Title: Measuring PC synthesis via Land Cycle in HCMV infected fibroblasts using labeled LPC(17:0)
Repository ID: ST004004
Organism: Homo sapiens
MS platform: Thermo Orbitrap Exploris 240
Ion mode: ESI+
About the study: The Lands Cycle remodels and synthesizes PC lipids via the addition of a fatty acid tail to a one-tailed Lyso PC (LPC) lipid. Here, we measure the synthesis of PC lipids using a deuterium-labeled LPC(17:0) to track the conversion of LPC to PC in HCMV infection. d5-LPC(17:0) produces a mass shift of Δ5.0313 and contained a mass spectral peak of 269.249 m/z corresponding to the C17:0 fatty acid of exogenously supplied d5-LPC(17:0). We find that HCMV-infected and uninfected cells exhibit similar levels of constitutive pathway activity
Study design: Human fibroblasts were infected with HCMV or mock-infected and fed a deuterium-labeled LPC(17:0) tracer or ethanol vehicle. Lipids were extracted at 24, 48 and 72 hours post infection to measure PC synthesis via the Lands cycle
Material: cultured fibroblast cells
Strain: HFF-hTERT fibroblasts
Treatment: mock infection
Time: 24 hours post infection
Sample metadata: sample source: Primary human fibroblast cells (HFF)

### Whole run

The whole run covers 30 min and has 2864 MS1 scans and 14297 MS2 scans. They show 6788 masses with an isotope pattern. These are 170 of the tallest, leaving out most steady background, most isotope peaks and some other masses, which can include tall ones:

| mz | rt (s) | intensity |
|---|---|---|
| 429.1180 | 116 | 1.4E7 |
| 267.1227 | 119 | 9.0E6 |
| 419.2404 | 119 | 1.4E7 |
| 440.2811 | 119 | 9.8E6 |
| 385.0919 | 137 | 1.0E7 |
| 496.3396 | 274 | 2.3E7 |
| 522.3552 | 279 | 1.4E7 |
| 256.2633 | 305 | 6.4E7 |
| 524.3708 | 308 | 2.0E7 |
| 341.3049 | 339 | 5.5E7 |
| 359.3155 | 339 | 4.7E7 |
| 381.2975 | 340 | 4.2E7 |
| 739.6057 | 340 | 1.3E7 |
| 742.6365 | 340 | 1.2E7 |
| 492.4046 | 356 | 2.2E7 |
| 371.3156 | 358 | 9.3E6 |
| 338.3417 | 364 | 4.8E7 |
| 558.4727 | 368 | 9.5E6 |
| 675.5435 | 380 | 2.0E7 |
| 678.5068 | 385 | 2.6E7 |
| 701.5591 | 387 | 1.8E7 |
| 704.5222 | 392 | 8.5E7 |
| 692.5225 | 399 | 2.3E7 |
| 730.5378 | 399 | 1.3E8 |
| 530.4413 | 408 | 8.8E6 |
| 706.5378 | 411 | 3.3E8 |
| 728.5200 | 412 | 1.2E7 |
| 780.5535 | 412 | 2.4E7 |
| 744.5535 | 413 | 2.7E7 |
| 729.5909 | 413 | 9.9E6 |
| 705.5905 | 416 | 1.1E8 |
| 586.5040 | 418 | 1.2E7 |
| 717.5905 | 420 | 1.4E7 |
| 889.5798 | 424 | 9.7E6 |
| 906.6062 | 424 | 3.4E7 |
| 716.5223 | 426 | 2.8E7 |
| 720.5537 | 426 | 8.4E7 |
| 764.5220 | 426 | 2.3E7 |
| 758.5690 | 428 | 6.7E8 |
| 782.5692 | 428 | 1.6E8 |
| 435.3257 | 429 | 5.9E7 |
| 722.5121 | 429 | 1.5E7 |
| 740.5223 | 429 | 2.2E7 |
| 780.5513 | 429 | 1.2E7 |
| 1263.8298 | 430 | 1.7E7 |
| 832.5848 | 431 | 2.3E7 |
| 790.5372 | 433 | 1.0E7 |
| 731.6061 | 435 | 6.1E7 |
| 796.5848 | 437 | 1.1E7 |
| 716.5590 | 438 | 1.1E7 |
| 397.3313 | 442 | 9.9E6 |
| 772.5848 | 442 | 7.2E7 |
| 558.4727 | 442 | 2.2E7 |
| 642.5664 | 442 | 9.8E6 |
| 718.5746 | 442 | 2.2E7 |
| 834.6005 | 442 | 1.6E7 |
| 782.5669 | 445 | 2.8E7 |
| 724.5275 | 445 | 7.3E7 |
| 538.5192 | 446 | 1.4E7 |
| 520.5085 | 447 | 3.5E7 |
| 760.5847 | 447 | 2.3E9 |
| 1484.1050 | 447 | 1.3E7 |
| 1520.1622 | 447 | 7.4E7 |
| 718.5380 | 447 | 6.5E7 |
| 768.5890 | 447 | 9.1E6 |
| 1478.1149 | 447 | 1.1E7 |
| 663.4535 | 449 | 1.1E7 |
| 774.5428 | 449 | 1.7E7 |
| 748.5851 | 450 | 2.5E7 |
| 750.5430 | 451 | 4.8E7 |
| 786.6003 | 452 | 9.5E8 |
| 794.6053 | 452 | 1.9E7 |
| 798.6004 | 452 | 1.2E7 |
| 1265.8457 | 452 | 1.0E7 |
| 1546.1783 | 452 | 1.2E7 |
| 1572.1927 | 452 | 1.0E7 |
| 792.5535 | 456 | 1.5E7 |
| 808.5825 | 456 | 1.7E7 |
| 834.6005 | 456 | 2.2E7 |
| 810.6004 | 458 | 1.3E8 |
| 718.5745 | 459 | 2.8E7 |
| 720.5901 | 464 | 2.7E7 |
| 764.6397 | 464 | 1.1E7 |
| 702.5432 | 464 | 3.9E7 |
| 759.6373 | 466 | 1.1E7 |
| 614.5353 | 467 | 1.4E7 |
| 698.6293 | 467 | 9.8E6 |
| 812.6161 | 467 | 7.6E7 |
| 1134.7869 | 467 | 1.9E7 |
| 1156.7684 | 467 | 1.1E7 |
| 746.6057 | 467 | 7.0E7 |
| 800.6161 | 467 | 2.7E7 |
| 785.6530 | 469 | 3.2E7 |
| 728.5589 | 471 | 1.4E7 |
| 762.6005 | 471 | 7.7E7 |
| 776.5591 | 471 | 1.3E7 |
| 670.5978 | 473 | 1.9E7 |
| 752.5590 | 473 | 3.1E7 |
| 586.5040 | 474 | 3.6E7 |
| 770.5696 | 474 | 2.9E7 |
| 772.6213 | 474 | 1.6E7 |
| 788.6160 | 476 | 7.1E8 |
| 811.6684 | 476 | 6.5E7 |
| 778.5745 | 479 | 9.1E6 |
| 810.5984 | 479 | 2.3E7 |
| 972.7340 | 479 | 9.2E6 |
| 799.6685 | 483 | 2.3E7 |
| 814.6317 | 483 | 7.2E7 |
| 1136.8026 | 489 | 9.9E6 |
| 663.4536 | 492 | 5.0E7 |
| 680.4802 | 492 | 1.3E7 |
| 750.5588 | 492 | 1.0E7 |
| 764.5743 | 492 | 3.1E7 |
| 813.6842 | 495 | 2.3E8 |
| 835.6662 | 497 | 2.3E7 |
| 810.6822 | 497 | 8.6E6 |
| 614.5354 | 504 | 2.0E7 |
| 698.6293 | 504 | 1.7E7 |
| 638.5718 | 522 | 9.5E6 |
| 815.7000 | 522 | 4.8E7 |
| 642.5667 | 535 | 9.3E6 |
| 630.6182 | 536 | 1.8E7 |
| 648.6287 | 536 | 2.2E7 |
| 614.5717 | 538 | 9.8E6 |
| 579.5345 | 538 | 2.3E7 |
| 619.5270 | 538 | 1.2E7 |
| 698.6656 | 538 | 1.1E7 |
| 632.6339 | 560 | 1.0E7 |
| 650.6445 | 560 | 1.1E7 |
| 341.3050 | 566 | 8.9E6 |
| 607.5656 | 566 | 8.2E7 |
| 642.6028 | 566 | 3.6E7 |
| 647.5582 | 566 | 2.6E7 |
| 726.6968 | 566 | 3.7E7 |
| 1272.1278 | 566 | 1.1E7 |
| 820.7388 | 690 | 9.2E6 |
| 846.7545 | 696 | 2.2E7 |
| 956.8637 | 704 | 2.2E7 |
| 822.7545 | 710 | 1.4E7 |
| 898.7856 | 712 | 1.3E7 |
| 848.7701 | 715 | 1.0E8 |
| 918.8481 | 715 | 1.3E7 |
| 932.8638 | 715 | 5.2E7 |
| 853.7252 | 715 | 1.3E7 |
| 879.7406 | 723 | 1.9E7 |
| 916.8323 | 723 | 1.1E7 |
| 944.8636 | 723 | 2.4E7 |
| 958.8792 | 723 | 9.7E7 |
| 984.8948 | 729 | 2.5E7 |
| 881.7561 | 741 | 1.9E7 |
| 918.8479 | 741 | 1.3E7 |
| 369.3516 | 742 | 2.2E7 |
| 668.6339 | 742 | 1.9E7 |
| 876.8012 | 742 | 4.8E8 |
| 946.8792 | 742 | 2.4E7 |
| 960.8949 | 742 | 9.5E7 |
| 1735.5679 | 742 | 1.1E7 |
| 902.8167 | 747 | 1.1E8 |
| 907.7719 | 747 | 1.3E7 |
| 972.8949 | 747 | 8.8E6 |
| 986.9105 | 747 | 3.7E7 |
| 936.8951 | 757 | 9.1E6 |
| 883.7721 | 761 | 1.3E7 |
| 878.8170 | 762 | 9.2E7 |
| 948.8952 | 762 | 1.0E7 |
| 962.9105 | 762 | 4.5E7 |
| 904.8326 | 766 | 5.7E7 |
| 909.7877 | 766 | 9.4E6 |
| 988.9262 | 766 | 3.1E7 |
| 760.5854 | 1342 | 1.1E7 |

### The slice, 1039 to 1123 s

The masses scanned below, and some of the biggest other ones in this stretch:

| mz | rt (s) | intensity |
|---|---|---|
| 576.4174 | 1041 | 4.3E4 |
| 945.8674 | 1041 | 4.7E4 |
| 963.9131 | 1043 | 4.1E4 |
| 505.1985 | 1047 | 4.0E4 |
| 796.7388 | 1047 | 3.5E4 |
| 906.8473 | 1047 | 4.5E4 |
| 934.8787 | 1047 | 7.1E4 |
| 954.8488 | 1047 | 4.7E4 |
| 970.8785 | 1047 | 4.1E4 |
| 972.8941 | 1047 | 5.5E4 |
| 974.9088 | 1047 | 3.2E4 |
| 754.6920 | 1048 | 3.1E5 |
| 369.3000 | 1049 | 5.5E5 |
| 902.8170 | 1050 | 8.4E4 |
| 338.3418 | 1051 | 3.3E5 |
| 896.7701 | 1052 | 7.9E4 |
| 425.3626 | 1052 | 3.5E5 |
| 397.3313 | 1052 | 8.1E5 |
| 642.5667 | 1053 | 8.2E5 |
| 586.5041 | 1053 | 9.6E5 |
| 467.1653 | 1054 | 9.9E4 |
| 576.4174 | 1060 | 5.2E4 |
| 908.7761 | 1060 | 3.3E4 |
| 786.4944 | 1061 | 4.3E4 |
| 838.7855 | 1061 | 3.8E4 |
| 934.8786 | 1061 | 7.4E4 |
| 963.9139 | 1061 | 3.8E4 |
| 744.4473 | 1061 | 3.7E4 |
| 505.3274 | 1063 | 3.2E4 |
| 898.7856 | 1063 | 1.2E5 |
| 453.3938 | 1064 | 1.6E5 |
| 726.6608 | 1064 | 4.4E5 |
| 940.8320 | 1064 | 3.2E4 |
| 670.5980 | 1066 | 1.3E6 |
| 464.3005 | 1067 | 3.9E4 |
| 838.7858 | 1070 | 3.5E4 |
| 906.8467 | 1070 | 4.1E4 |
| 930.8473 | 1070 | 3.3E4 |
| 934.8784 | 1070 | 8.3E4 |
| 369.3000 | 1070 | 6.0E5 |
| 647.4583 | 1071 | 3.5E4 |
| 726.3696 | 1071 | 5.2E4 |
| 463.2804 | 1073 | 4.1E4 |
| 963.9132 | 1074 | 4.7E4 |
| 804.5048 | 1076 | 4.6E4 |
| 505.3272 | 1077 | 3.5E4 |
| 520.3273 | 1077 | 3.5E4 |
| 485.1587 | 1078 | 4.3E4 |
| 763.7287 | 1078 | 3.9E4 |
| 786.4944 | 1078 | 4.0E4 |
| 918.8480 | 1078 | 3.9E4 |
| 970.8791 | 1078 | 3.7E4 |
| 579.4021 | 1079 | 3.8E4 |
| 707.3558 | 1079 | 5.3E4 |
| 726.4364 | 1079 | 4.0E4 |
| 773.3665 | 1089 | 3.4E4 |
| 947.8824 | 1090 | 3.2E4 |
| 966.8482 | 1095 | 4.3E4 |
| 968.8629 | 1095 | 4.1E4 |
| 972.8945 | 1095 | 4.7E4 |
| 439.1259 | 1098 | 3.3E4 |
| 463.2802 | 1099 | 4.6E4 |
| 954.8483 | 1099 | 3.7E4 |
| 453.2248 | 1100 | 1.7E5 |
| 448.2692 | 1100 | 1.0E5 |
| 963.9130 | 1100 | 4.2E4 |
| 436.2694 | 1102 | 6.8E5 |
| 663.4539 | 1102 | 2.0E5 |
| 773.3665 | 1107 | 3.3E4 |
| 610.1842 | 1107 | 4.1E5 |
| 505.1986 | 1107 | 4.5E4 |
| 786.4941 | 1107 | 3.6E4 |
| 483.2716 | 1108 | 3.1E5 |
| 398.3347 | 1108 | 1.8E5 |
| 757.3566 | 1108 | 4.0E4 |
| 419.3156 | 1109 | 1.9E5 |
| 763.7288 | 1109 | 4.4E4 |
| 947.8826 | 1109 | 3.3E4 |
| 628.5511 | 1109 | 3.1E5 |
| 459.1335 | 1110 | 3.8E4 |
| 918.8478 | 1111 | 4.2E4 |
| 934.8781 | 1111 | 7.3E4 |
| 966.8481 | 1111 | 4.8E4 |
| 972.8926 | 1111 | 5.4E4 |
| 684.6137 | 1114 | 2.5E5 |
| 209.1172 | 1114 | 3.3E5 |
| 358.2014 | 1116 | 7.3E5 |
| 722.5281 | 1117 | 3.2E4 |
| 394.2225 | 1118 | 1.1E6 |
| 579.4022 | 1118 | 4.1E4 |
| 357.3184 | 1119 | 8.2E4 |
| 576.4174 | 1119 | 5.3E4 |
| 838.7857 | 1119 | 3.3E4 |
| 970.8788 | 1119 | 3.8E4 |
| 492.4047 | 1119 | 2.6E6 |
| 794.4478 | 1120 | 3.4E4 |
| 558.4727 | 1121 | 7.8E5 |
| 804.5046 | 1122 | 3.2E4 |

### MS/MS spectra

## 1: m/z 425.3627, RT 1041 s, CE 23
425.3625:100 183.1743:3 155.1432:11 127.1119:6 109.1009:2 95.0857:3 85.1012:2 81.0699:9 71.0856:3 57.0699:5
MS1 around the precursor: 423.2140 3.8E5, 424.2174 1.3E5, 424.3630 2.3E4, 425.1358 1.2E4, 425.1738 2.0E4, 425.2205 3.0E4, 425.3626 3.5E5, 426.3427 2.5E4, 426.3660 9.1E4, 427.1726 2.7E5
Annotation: Ion formula C26H49O4+; adduct and structure open. Possibly formed in the source. Estimated probability 1.00.
Annotated peaks: 57.0699 C4H9+; 71.0856 C5H11+; 81.0699 C6H9+; 85.1012 C6H13+; 95.0857 C7H11+; 109.1009 C8H13+; 127.1119 C8H15O+; 155.1432 C10H19O+; 183.1743 C12H23O+; 425.3625 C26H49O4+ precursor

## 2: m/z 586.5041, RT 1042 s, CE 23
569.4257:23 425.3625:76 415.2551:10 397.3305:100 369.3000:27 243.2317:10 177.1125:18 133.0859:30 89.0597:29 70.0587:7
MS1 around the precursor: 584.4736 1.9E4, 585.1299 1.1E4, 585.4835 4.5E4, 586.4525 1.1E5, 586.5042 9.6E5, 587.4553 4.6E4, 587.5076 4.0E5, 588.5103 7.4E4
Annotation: Tentative composition C34H68NO6+.
Annotated peaks: 243.2317 C15H31O2+; 369.3000 C22H41O4+; 397.3305 C24H45O4+ (loss of C10H23NO2); 425.3625 C26H49O4+ (loss of C8H19NO2)

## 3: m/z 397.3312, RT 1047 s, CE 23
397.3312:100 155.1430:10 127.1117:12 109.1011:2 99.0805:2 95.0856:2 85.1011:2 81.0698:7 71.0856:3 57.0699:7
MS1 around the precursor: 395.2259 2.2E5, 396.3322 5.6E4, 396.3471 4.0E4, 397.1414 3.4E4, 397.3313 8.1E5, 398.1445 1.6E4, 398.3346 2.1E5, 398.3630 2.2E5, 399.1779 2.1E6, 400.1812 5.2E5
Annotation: Ion formula C24H45O4+; adduct and structure open. Possibly formed in the source. Estimated probability 0.99.
Annotated peaks: 57.0699 C4H9+; 71.0856 C5H11+; 81.0698 C6H9+; 85.1011 C6H13+; 95.0856 C7H11+; 99.0805 C6H11O+; 109.1011 C8H13+; 127.1117 C8H15O+; 155.1430 C10H19O+; 397.3312 C24H45O4+ precursor

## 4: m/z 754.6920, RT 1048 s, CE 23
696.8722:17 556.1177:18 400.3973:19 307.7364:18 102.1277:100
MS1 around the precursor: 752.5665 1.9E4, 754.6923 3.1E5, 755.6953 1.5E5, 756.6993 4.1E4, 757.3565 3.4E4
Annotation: Ion formula C46H92NO6+; adduct and structure open. Estimated probability 0.92.

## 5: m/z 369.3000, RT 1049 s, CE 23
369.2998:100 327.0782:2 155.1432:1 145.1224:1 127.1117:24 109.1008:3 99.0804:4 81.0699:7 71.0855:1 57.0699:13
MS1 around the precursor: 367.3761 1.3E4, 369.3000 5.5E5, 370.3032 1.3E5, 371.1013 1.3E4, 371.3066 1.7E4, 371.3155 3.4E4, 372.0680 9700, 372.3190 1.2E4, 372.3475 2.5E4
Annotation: Ion formula C22H41O4+; adduct and structure open. Estimated probability 1.00. Likely class: Fatty Acyls. Possibly formed in the source.
Annotated peaks: 57.0699 C4H9+; 71.0855 C5H11+; 81.0699 C6H9+; 99.0804 C6H11O+; 109.1008 C8H13+; 127.1117 C8H15O+; 145.1224 C8H17O2+; 155.1432 C10H19O+; 369.2998 C22H41O4+ precursor

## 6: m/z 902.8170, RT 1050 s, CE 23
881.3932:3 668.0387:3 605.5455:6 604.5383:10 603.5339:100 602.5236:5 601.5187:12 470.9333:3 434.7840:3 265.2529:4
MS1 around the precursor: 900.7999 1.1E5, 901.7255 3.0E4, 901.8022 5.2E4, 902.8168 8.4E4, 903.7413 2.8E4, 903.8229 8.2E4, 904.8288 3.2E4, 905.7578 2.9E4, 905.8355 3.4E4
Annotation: Lipid: TG 54:3 (C57H104O6, [M+NH4]+).
Annotated peaks: 601.5187 C39H69O4+; 603.5339 C39H71O4+

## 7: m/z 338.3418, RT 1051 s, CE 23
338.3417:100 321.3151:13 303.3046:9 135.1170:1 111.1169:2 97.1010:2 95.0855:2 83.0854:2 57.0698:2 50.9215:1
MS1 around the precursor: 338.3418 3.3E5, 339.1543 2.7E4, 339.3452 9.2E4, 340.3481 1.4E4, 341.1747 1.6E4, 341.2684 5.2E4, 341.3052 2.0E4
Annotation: Ion formula C22H44NO+; adduct and structure open. Estimated probability 1.00.
Annotated peaks: 57.0698 C4H9+; 83.0854 C6H11+; 95.0855 C7H11+; 97.1010 C7H13+; 111.1169 C8H15+; 135.1170 C10H15+; 303.3046 C22H39+ (loss of H2O + NH3); 321.3151 C22H41O+ (loss of NH3); 338.3417 C22H44NO+ precursor

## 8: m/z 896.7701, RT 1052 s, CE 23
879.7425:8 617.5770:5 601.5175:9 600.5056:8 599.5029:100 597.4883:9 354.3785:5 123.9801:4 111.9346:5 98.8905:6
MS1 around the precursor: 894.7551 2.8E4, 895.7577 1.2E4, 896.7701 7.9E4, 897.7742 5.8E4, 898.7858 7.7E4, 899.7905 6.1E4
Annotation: Level 3: TG 54:6 | C57H98O6 | [M+NH4]+.
Annotated peaks: 597.4883 C39H65O4+; 599.5029 C39H67O4+; 601.5175 C39H69O4+; 879.7425 C57H99O6+ (loss of NH3)

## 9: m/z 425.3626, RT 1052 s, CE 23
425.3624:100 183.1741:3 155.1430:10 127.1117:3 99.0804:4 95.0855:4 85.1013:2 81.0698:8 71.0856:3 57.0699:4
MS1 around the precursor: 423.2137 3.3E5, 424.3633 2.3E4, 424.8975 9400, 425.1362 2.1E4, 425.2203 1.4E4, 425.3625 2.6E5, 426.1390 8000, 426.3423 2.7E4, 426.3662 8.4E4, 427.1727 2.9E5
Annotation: Ion formula C26H49O4+; adduct and structure open. Possibly formed in the source. Estimated probability 1.00.
Annotated peaks: 57.0699 C4H9+; 71.0856 C5H11+; 81.0698 C6H9+; 85.1013 C6H13+; 95.0855 C7H11+; 99.0804 C6H11O+; 127.1117 C8H15O+; 155.1430 C10H19O+; 183.1741 C12H23O+; 425.3624 C26H49O4+ precursor

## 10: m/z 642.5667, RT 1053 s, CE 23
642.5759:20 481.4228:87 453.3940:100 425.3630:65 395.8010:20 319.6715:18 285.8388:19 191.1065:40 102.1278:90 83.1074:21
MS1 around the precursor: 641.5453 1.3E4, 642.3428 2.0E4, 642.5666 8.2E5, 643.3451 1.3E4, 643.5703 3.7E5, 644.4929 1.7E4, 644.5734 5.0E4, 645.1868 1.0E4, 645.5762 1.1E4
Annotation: Ion formula C38H76NO6+; adduct and structure open. Estimated probability 1.00. Likely class: Glycerolipids.
Annotated peaks: 191.1065 C12H15O2+; 425.3630 C26H49O4+; 453.3940 C28H53O4+ (loss of C10H23NO2)

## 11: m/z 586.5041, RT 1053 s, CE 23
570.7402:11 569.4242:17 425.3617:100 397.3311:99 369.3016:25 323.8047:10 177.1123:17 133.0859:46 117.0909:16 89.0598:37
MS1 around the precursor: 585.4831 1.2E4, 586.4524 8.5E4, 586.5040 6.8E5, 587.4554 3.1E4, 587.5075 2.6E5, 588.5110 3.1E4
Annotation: Tentative composition C34H68NO6+.
Annotated peaks: 117.0909 C6H13O2+; 397.3311 C24H45O4+ (loss of C10H23NO2); 425.3617 C26H49O4+ (loss of C8H19NO2)

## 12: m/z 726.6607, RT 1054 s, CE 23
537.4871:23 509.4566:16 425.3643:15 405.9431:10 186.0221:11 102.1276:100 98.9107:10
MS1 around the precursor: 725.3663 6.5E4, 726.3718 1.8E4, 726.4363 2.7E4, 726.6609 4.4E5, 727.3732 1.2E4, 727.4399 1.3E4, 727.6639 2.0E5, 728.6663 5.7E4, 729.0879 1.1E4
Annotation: Ion formula C44H88NO6+; adduct and structure open. Estimated probability 0.99.
Annotated peaks: 509.4566 C32H61O4+; 537.4871 C34H65O4+ (loss of C10H23NO2)

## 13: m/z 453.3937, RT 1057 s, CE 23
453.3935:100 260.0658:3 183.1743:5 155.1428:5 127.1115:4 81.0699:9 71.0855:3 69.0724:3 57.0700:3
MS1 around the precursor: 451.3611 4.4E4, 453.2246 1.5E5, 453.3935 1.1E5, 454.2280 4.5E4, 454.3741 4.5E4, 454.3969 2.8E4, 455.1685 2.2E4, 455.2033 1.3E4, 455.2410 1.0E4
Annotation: Ion formula C28H53O4+; adduct and structure open. Estimated probability 1.00.
Annotated peaks: 57.0700 C4H9+; 71.0855 C5H11+; 81.0699 C6H9+; 127.1115 C8H15O+; 155.1428 C10H19O+; 183.1743 C12H23O+; 453.3935 C28H53O4+ precursor

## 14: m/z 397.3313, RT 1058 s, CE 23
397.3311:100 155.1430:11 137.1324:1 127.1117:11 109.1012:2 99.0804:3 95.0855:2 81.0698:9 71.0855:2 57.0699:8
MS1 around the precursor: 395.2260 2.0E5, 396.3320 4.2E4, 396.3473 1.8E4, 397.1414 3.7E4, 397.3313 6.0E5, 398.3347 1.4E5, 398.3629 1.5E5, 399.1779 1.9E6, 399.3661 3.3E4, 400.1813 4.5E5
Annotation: Ion formula C24H45O4+; adduct and structure open. Estimated probability 0.99. Likely class: Fatty Acyls. Possibly formed in the source.
Annotated peaks: 57.0699 C4H9+; 71.0855 C5H11+; 81.0698 C6H9+; 95.0855 C7H11+; 99.0804 C6H11O+; 109.1012 C8H13+; 127.1117 C8H15O+; 137.1324 C10H17+; 155.1430 C10H19O+; 397.3311 C24H45O4+ precursor

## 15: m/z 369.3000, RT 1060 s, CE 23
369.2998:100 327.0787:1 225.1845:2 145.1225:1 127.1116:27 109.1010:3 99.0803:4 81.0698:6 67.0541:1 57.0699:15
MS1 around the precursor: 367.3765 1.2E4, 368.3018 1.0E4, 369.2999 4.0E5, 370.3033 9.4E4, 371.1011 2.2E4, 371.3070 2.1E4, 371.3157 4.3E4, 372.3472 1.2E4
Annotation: Ion formula C22H41O4+; adduct and structure open. Estimated probability 1.00. Likely class: Fatty Acyls. Possibly formed in the source.
Annotated peaks: 57.0699 C4H9+; 81.0698 C6H9+; 99.0803 C6H11O+; 109.1010 C8H13+; 127.1116 C8H15O+; 225.1845 C14H25O2+ (loss of C8H16O2); 369.2998 C22H41O4+ precursor

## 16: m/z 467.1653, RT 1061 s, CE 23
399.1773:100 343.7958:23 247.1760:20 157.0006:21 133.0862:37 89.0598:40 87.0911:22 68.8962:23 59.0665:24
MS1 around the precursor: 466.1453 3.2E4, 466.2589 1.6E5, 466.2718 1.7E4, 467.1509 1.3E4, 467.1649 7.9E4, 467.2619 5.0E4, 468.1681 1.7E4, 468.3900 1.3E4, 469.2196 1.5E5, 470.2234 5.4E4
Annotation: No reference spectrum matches. Formula: undetermined.

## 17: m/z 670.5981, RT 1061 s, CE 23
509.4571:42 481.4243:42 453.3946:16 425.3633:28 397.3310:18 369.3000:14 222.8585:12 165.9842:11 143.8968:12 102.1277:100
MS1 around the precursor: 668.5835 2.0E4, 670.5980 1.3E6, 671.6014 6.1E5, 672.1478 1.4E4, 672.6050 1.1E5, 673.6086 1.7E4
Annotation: Ion formula C40H80NO6+; adduct and structure open. Estimated probability 0.99. Likely class: Glycerolipids.
Annotated peaks: 369.3000 C22H41O4+; 397.3310 C24H45O4+; 425.3633 C26H49O4+; 453.3946 C28H53O4+; 481.4243 C30H57O4+ (loss of C10H23NO2); 509.4571 C32H61O4+ (loss of C8H19NO2)

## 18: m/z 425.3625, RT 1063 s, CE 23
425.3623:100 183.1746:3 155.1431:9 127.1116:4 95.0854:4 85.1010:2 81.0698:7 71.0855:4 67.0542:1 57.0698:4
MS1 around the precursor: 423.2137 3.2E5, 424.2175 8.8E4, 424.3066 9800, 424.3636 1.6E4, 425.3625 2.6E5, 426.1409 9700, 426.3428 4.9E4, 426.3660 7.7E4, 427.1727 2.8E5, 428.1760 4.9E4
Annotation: Ion formula C26H49O4+; adduct and structure open. Possibly formed in the source. Estimated probability 1.00.
Annotated peaks: 57.0698 C4H9+; 67.0542 C5H7+; 71.0855 C5H11+; 81.0698 C6H9+; 85.1010 C6H13+; 95.0854 C7H11+; 127.1116 C8H15O+; 155.1431 C10H19O+; 183.1746 C12H23O+; 425.3623 C26H49O4+ precursor

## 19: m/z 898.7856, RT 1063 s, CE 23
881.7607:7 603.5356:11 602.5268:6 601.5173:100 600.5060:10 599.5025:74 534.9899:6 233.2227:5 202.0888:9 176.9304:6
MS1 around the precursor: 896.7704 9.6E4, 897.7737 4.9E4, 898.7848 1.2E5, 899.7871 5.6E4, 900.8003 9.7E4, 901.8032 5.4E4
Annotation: Lipid: TG 54:5 (C57H100O6, [M+NH4]+).
Annotated peaks: 599.5025 C39H67O4+; 601.5173 C39H69O4+; 603.5356 C39H71O4+; 881.7607 C57H101O6+ (loss of NH3)

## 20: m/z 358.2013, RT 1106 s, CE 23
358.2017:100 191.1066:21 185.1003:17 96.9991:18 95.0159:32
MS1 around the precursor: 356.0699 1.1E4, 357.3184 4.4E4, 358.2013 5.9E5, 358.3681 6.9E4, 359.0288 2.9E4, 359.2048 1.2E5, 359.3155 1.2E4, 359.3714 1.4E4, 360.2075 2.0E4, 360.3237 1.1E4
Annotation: Tentative composition C21H28NO4+.

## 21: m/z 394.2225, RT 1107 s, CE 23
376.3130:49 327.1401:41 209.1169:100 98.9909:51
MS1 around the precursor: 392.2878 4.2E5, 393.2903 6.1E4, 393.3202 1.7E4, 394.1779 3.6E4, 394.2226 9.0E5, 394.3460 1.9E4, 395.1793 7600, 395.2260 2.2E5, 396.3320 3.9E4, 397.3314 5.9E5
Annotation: Tentative composition C21H32NO6+. This scan alone may not settle the call.

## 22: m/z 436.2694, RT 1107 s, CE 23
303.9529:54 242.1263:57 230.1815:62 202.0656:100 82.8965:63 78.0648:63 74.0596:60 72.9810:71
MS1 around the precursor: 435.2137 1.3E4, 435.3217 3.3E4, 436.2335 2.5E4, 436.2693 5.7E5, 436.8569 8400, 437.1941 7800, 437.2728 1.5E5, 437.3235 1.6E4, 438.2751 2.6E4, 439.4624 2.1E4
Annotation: Tentative composition C24H38NO6+. This scan alone may not settle the call. Some main peaks are unassigned, so the spectrum may be mixed.

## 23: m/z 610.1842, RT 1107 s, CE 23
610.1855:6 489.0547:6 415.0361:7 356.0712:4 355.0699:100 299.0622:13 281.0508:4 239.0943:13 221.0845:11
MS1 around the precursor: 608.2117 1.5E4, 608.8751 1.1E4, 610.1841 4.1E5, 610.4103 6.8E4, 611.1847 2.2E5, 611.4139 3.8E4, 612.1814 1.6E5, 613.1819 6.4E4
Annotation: Likely siloxane background ion. Estimated probability 0.95.

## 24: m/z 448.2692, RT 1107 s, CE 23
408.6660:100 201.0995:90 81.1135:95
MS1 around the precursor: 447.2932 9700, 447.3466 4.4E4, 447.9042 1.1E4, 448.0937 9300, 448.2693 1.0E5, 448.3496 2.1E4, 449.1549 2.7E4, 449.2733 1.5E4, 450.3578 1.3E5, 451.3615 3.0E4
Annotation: Tentative composition C25H38NO6+. This scan alone may not settle the call.

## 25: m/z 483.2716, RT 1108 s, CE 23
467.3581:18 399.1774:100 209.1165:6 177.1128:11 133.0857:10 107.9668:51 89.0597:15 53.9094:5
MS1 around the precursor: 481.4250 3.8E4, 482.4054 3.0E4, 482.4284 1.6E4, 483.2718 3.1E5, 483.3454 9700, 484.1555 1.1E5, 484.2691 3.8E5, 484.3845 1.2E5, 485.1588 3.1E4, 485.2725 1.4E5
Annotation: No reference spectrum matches. Formula: undetermined.

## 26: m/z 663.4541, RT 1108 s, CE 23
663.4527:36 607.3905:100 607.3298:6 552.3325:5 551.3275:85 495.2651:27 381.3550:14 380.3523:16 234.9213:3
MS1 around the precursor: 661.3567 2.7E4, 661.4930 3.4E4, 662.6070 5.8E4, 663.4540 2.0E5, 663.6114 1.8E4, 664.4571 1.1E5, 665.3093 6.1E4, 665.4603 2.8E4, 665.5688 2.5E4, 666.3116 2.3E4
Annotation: Likely Tris(2,4-di-tert-butylphenyl)phosphate, CC(C)(C)c1ccc(OP(=O)(Oc2ccc(C(C)(C)C)cc2C(C)(C)C)Oc2ccc(C(C)(C)C)cc2C(C)(C)C)c(C(C)(C)C)c1 (C42H63O4P, [M+H]+). Estimated probability 0.78.
Annotated peaks: 495.2651 C30H40O4P+ (loss of C12H24); 551.3275 C34H48O4P+ (loss of C8H16); 607.3905 C38H56O4P+ (loss of C4H8); 663.4527 C42H64O4P+ precursor
Possible structures for C42H63O4P [M+H]+ (probability): 78% Tris(2,4-di-tert-butylphenyl)phosphate, CC(C)(C)c1ccc(OP(=O)(Oc2ccc(C(C)(C)C)cc2C(C)(C)C)Oc2ccc(C(C)(C)C)cc2C(C)(C)C)c(C(C)(C)C)c1; 22% other

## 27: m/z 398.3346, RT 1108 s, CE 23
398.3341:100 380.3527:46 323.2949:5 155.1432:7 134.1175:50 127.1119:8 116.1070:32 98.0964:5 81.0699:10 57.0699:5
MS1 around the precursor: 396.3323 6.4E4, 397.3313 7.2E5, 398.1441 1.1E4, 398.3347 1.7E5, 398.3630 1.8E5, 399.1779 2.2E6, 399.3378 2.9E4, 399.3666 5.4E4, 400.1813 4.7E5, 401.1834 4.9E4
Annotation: Ion formula C24H45O4+; adduct and structure open. What was isolated is the M+1 isotope of that ion. The spectrum may be mixed.

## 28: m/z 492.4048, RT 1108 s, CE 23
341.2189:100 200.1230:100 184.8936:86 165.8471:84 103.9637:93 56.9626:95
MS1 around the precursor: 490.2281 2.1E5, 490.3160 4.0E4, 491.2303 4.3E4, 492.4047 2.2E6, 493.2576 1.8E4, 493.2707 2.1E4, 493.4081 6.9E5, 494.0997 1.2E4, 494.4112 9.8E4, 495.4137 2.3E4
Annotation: Tentative composition C30H54NO4+. This scan alone may not settle the call. Some main peaks are unassigned, so the spectrum may be mixed.

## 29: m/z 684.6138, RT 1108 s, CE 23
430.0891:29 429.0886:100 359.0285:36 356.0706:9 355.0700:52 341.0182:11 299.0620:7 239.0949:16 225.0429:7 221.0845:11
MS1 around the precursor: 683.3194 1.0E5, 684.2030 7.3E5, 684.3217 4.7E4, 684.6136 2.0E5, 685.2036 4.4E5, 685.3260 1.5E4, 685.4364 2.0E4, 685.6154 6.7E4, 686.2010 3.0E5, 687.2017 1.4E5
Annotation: Likely siloxane background ion. Estimated probability 0.95. The spectrum may be mixed.

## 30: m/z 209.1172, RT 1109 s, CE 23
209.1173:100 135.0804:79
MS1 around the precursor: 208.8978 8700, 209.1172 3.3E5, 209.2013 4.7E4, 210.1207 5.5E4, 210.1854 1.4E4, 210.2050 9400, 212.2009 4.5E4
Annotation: Likely formula C12H16O3 ([M+H]+, ion C12H17O3+). Estimated probability 0.84.
Annotated peaks: 135.0804 C9H11O+ (loss of C3H6O2); 209.1173 C12H17O3+ precursor

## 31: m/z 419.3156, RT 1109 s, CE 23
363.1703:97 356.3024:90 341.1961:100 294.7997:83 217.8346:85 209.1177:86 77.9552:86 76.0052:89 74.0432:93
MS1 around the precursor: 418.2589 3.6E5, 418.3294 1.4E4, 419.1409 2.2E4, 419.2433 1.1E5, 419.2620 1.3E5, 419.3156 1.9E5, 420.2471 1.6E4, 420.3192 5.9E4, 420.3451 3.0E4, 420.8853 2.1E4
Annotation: Tentative composition C26H43O4+. Some main peaks are unassigned, so the spectrum may be mixed. The spectrum may be mixed.

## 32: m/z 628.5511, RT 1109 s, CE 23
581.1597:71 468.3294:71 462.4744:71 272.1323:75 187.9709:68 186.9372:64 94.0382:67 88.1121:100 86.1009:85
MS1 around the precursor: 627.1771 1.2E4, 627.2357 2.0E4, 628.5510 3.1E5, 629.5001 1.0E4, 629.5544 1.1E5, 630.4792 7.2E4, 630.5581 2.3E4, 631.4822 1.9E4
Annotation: Tentative composition C37H74NO6+. This scan alone may not settle the call. Some main peaks are unassigned, so the spectrum may be mixed.

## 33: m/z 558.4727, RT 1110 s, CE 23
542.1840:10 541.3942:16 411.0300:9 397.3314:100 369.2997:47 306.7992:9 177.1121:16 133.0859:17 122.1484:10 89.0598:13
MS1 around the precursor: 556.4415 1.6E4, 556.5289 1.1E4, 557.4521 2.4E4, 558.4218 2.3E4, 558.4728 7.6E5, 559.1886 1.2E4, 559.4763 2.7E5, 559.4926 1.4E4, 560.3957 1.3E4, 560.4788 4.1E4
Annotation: Tentative composition C32H64NO6+.
Annotated peaks: 369.2997 C22H41O4+ (loss of C10H23NO2); 397.3314 C24H45O4+ (loss of C8H19NO2)

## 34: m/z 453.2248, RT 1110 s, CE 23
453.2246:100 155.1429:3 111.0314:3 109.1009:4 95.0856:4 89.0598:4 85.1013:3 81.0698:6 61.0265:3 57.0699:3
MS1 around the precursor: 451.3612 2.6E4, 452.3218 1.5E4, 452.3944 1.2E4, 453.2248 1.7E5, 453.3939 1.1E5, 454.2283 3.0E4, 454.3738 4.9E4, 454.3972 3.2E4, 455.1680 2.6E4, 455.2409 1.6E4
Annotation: Tentative composition C25H34NaO6+. Another ion of the same compound would help confirm this. Estimated probability 0.69.
Annotated peaks: 57.0699 C4H9+; 81.0698 C6H9+; 85.1013 C6H13+; 95.0856 C7H11+; 109.1009 C8H13+; 155.1429 C10H19O+; 453.2246 C25H34NaO6+ precursor

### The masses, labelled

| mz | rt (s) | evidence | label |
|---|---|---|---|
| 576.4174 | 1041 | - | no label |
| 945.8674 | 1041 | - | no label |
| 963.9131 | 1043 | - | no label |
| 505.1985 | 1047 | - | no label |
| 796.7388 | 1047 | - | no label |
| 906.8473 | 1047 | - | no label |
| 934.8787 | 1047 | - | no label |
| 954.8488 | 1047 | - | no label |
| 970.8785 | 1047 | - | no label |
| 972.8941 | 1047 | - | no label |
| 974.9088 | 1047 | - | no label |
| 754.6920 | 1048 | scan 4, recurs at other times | C46H92NO6+ (perhaps background, or a peak's tail) |
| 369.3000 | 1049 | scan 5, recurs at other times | C22H41O4+ (perhaps background, or a peak's tail) |
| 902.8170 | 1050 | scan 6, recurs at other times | TG 54:3, C57H104O6 [M+NH4]+ (perhaps background, or a peak's tail) |
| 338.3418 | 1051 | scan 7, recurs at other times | C22H44NO+ (perhaps background, or a peak's tail) |
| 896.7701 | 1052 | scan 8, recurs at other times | TG 54:6, C57H98O6 [M+NH4]+ (perhaps background, or a peak's tail) |
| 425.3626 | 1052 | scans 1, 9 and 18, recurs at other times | C26H49O4+ (perhaps background, or a peak's tail) |
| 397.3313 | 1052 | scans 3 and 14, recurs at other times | C24H45O4+ (perhaps background, or a peak's tail) |
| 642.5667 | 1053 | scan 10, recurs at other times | C38H76NO6+ (perhaps background, or a peak's tail) |
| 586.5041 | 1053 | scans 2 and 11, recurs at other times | tentatively C34H68NO6+ (perhaps background, or a peak's tail) |
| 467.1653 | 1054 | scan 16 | no label |
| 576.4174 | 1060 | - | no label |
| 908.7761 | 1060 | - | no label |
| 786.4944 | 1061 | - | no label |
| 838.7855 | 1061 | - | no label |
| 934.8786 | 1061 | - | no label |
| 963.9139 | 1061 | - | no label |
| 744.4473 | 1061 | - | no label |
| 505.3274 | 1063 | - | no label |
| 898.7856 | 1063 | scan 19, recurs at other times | TG 54:5, C57H100O6 [M+NH4]+ (perhaps background, or a peak's tail) |
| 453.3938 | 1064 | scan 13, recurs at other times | C28H53O4+ (perhaps background, or a peak's tail) |
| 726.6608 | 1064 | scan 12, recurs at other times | C44H88NO6+ (perhaps background, or a peak's tail) |
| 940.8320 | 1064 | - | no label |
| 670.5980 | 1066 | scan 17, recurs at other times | C40H80NO6+ (perhaps background, or a peak's tail) |
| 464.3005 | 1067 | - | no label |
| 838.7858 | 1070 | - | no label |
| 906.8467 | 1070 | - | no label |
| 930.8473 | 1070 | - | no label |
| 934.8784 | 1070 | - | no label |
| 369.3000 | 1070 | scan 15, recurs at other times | C22H41O4+ (perhaps background, or a peak's tail) |
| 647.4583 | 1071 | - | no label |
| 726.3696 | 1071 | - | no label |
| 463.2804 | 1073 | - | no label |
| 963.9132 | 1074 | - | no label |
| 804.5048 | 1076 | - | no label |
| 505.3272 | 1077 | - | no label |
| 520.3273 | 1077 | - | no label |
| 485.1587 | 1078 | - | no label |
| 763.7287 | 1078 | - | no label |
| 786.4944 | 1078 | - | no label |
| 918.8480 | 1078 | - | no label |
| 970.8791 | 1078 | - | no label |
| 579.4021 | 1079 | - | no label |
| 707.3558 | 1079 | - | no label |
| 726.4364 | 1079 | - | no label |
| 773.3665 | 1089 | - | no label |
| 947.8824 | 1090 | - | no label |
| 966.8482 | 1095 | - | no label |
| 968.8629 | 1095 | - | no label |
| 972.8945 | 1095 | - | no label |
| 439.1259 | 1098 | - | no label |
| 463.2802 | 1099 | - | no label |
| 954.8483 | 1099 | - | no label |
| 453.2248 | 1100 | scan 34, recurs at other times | tentatively C25H34NaO6+ (perhaps background, or a peak's tail) |
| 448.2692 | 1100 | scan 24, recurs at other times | tentatively C25H38NO6+ (perhaps background, or a peak's tail) |
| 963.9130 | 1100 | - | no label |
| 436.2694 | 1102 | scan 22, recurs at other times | tentatively C24H38NO6+ (the spectrum may be mixed) (perhaps background, or a peak's tail) |
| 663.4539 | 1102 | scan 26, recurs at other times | likely Tris(2,4-di-tert-butylphenyl)phosphate, C42H63O4P [M+H]+, usually a lab contaminant (perhaps background, or a peak's tail) |
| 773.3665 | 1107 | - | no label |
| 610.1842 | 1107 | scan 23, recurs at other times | probably a siloxane background ion (perhaps background, or a peak's tail) |
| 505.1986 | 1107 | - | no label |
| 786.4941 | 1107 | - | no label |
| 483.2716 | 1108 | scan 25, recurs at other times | no label (perhaps background, or a peak's tail) |
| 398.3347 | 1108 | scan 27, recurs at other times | perhaps an isotope peak of C24H45O4+ (perhaps background, or a peak's tail) |
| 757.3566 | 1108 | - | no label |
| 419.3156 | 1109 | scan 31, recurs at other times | tentatively C26H43O4+ (the spectrum may be mixed) (perhaps background, or a peak's tail) |
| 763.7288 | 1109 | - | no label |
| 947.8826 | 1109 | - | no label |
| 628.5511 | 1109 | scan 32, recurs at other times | tentatively C37H74NO6+ (the spectrum may be mixed) (perhaps background, or a peak's tail) |
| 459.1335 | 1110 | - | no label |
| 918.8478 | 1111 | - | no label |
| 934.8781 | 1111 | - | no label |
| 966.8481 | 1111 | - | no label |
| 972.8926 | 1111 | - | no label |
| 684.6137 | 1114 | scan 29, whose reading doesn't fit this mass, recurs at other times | no label (perhaps background, or a peak's tail) |
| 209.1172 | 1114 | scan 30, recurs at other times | probably C12H16O3 [M+H]+ (perhaps background, or a peak's tail) |
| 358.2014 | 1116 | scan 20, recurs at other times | tentatively C21H28NO4+ (perhaps background, or a peak's tail) |
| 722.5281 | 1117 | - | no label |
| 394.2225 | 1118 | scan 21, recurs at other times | tentatively C21H32NO6+ (perhaps background, or a peak's tail) |
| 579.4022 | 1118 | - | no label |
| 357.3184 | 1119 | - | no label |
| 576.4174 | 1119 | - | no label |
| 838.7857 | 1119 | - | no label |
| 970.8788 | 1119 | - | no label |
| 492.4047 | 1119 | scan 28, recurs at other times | tentatively C30H54NO4+ (the spectrum may be mixed) (perhaps background, or a peak's tail) |
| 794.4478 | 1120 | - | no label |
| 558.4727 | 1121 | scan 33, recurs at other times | tentatively C32H64NO6+ (perhaps background, or a peak's tail) |
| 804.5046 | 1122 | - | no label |